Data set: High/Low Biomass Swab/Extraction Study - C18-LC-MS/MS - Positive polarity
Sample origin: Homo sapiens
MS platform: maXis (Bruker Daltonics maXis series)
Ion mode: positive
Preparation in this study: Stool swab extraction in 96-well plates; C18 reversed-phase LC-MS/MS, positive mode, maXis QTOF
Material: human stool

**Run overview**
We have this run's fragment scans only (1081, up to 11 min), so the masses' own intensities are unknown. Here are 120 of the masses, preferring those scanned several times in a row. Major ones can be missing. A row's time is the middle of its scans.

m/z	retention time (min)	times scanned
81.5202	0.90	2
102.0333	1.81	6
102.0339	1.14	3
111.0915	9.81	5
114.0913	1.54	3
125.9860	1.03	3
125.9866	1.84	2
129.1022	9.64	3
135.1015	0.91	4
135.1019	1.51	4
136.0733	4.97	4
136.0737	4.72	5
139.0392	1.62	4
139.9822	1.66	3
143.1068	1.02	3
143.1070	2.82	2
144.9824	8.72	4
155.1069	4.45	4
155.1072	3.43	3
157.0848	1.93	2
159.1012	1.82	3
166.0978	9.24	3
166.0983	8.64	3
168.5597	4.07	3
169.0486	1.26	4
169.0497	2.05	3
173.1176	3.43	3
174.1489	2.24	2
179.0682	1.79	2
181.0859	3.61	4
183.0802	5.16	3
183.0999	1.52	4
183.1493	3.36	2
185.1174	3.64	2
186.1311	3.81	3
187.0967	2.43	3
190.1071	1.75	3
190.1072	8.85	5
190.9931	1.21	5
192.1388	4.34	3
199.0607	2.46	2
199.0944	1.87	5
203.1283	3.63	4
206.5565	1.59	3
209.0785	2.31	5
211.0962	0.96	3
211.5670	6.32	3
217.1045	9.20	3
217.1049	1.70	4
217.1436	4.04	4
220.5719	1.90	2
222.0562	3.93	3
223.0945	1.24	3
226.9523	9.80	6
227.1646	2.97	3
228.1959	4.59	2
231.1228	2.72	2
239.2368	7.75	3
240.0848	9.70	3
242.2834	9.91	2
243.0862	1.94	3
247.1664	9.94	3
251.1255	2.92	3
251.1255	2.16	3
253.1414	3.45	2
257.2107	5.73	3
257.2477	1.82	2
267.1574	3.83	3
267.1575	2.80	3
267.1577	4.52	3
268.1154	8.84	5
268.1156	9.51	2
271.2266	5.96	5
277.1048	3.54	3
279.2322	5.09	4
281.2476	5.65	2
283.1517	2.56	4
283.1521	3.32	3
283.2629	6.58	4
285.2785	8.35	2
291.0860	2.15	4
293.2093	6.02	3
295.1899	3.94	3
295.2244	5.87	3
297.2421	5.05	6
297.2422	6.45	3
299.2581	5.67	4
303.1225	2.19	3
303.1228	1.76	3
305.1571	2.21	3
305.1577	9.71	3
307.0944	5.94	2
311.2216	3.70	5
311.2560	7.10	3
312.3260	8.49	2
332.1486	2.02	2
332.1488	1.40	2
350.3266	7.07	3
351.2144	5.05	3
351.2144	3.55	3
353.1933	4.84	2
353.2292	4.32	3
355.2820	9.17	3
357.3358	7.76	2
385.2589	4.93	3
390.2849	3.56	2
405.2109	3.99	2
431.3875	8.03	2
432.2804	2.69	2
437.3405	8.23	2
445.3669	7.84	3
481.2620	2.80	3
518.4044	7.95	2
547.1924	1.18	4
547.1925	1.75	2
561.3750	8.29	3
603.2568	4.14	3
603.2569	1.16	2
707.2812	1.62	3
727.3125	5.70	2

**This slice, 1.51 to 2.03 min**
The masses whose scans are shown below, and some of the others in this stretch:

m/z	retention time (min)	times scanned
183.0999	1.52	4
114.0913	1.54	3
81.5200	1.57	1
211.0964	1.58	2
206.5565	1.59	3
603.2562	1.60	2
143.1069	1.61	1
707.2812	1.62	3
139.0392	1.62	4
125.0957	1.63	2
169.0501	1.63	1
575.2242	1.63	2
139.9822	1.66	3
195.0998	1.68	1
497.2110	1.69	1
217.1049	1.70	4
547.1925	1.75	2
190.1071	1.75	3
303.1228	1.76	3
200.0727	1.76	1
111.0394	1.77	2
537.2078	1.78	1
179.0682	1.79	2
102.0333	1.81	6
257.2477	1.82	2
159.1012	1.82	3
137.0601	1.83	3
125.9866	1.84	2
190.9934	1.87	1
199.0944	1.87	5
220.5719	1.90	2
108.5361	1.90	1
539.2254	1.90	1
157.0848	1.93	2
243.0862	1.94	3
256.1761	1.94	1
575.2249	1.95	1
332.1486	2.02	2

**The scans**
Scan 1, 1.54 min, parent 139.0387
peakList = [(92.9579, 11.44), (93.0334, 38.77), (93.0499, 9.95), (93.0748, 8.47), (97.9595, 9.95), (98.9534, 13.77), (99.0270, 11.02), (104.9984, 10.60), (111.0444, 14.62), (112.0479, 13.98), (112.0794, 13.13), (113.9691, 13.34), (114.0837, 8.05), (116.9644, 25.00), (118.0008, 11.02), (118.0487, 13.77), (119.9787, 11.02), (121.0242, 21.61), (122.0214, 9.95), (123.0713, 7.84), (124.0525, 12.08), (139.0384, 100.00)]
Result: Ion C7H7O3+, likely [M+H]+ of C7H6O3; structure open.

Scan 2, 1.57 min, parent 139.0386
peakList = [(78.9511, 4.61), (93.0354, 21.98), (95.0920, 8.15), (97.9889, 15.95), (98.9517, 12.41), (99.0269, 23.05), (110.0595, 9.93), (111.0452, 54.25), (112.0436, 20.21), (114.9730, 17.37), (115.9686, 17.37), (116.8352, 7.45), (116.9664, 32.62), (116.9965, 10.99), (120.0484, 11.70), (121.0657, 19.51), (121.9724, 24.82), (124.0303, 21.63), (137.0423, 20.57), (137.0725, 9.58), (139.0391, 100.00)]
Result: Ion formula probably C7H7O3+. This scan alone may not settle the call. Some main peaks are unassigned, so the spectrum may be mixed.

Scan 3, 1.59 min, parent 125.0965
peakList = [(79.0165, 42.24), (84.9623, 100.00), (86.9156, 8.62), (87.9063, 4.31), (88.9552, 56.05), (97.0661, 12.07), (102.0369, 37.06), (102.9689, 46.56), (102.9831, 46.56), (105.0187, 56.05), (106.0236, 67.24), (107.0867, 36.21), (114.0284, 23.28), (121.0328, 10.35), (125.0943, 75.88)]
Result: Losses from the precursor: H2O to 107.0867, C2H4 to 97.0661. Small ions: 107.0867 C8H11+, 97.0661 C6H9O+.

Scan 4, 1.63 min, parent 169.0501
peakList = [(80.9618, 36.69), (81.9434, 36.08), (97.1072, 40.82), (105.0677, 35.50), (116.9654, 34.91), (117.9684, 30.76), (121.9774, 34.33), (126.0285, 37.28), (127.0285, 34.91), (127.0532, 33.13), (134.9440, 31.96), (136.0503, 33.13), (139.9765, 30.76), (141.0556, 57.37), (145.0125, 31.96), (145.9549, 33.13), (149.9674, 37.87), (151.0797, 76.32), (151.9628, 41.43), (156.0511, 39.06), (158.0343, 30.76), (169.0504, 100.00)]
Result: Ion formula probably C8H9O4+. This scan alone may not settle the call. Some main peaks are unassigned, so the spectrum may be mixed.

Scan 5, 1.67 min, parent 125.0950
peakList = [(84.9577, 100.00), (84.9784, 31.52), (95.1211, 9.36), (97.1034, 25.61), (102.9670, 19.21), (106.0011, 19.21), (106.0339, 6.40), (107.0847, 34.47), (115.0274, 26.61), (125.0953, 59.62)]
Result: Ion formula probably C8H13O+. This scan alone may not settle the call.

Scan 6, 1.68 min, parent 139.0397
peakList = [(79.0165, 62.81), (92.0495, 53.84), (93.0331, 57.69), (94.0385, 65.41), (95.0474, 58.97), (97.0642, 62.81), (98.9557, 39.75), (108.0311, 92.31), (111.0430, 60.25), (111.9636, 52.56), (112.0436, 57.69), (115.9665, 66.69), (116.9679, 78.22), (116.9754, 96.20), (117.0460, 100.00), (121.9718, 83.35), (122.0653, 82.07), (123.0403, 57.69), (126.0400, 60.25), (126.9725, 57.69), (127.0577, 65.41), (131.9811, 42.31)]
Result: Losses from the precursor: CH2O2 to 93.0331.

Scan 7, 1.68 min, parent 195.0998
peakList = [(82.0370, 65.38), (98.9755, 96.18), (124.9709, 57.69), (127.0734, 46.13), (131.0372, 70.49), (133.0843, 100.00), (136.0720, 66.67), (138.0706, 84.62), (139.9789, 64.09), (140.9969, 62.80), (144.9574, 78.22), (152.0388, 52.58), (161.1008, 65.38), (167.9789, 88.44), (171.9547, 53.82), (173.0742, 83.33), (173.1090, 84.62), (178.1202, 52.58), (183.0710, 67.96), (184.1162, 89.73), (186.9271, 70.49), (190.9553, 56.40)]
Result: Ion formula probably C9H16NaO3+. Another ion of the same compound would help confirm this. Some main peaks are unassigned, so the spectrum may be mixed.

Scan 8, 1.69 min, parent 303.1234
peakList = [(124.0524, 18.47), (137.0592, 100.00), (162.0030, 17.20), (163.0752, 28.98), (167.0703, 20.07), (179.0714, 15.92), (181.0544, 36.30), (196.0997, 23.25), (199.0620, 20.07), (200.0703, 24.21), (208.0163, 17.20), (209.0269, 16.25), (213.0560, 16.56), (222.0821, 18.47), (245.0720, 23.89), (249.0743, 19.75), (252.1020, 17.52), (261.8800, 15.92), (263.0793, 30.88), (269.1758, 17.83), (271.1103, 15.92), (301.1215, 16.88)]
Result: Ion formula probably C17H19O5+. Some main peaks are unassigned, so the spectrum may be mixed.

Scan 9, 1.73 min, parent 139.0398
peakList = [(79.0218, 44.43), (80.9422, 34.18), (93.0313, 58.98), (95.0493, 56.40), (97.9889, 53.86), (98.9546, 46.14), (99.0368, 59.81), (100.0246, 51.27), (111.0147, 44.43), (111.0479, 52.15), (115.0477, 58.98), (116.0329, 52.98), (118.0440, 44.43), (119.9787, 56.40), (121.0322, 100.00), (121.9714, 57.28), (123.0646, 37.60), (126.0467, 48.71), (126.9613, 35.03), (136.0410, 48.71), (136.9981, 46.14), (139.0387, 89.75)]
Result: Ion formula probably C7H7O3+. Some main peaks are unassigned, so the spectrum may be mixed.

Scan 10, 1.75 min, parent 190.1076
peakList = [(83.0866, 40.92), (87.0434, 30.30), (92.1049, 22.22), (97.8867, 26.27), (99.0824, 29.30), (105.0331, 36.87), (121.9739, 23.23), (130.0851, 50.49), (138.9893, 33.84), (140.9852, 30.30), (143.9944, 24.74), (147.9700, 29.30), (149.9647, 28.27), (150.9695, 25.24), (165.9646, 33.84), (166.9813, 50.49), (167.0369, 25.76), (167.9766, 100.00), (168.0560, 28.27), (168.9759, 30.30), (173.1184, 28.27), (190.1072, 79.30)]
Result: Ion formula probably C8H16NO4+. Some main peaks are unassigned, so the spectrum may be mixed.

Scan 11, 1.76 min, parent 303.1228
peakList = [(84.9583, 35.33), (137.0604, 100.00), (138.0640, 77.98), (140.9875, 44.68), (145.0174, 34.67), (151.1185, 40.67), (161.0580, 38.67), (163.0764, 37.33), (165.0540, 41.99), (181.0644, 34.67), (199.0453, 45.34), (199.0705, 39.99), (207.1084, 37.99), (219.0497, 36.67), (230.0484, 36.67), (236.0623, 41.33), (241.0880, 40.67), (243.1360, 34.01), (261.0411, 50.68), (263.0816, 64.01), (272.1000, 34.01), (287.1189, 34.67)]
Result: Ion formula probably C17H19O5+. This scan alone may not settle the call. Some main peaks are unassigned, so the spectrum may be mixed.

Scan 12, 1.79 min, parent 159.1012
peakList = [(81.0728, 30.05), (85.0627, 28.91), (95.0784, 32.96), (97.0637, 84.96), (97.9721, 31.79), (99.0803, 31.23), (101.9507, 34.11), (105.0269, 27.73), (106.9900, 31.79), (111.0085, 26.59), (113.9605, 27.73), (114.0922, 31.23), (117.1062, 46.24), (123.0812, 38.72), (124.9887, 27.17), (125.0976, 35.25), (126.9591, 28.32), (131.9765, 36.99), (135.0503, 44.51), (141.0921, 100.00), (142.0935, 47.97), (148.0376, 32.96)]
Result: Ion formula probably C8H15O3+. Some main peaks are unassigned, so the spectrum may be mixed.

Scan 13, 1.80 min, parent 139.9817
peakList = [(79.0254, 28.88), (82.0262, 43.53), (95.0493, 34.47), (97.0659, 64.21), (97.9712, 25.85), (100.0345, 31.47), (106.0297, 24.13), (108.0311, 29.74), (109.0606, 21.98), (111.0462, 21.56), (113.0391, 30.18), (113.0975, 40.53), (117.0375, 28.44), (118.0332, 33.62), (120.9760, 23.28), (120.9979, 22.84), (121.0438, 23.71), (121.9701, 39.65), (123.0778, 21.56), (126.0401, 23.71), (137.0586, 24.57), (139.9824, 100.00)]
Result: Losses from the precursor: H2O to 121.9701, C2H2O to 97.9712.

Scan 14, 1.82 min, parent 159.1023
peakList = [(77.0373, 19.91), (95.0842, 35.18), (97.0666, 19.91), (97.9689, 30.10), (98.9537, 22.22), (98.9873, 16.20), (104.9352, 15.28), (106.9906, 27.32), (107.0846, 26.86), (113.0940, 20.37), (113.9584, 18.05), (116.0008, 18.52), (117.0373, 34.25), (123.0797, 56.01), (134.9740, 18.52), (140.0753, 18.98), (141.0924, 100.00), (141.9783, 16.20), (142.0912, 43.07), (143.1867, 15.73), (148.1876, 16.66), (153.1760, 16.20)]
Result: Losses from the precursor: H2O to 141.0924. Small ions: 141.0924 C8H13O2+.

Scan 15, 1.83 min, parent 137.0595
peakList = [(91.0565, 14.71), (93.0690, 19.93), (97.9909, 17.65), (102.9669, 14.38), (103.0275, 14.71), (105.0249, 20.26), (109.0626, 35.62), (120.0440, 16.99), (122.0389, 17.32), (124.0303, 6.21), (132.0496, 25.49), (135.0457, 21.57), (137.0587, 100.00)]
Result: Ion C8H9O2+, likely [M+H]+ of C8H8O2; structure open.

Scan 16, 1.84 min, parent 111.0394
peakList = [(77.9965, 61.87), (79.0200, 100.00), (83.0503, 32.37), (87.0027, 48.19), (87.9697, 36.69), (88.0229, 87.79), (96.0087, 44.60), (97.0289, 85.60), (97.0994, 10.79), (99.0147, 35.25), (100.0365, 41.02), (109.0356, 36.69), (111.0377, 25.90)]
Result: No confident match or formula.

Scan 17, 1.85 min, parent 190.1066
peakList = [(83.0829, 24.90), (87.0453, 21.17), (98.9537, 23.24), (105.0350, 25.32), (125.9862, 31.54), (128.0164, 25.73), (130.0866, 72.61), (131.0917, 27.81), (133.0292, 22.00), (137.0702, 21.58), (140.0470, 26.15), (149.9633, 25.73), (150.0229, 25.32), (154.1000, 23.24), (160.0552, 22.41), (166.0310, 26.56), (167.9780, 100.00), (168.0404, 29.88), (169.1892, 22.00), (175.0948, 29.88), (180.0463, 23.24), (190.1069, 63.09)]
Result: Ion formula probably C8H16NO4+. This scan alone may not settle the call. Some main peaks are unassigned, so the spectrum may be mixed.

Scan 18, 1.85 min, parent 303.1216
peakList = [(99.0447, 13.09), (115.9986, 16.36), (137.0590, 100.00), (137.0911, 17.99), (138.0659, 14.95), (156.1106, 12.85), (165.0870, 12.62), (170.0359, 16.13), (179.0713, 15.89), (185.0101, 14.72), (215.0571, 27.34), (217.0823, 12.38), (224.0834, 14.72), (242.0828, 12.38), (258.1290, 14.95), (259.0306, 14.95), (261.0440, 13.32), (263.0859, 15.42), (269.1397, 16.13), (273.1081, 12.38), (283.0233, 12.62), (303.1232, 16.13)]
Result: Ion formula probably C17H19O5+. This scan alone may not settle the call. Some main peaks are unassigned, so the spectrum may be mixed.

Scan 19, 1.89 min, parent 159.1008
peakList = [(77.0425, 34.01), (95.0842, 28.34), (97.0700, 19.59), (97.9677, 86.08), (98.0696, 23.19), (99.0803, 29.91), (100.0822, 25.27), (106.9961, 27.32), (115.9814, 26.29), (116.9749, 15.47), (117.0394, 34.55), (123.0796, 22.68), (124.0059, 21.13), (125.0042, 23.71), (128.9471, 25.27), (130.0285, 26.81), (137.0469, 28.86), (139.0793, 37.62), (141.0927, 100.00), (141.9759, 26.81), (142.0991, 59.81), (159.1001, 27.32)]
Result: Composition C8H15O3+; not identified further. This scan alone may not settle the call. Some main peaks are unassigned, so the spectrum may be mixed.

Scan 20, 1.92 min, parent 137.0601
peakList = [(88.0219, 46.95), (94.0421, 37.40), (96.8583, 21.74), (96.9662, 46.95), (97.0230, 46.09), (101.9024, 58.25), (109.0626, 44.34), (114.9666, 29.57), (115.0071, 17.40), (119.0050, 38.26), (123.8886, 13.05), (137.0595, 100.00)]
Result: Ion formula probably C8H9O2+. This scan alone may not settle the call.

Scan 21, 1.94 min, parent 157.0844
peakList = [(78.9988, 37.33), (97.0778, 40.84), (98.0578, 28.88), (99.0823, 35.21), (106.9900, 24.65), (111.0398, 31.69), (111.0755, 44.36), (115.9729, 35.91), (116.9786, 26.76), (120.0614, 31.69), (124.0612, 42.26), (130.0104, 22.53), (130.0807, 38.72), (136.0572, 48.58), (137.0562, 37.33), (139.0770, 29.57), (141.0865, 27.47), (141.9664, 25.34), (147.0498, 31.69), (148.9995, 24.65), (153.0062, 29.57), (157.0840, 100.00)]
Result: Composition C6H14NaO3+; not identified further. Another ion of the same compound would help confirm this. Some main peaks are unassigned, so the spectrum may be mixed.

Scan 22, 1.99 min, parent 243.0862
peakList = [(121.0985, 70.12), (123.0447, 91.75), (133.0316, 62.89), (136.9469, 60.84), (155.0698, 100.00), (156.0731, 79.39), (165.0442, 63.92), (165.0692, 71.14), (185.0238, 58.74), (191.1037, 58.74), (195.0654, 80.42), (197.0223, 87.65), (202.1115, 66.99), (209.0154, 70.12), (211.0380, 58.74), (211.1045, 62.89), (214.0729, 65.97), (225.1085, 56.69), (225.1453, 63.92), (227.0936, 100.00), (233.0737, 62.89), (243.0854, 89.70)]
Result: Ion formula probably C11H15O6+. This scan alone may not settle the call. Some main peaks are unassigned, so the spectrum may be mixed.

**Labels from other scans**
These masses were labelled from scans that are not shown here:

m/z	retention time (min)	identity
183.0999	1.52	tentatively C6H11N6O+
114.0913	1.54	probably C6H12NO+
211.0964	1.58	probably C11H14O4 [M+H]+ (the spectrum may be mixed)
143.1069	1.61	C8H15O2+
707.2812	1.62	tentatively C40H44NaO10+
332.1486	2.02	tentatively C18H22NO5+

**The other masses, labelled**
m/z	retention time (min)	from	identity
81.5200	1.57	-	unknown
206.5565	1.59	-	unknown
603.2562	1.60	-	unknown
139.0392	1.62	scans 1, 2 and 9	probably C7H6O3 [M+H]+
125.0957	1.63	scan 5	tentatively C8H13O+
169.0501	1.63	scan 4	tentatively C8H9O4+ (the spectrum may be mixed)
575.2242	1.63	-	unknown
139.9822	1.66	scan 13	unknown
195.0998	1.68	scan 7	tentatively C9H16NaO3+ (the spectrum may be mixed)
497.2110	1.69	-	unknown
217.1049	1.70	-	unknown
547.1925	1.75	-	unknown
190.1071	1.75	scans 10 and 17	tentatively C8H16NO4+ (the spectrum may be mixed)
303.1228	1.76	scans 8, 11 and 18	tentatively C17H19O5+ (the spectrum may be mixed)
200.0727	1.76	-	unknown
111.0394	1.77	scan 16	unknown
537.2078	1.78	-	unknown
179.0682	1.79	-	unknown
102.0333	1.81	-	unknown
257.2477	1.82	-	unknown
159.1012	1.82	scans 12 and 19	tentatively C8H15O3+ (the spectrum may be mixed)
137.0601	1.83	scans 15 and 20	probably C8H8O2 [M+H]+
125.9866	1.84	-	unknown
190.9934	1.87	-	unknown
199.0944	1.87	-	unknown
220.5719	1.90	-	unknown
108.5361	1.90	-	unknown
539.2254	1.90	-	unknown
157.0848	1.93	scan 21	probably C6H14NaO3+ (the spectrum may be mixed)
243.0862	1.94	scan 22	tentatively C11H15O6+ (the spectrum may be mixed)
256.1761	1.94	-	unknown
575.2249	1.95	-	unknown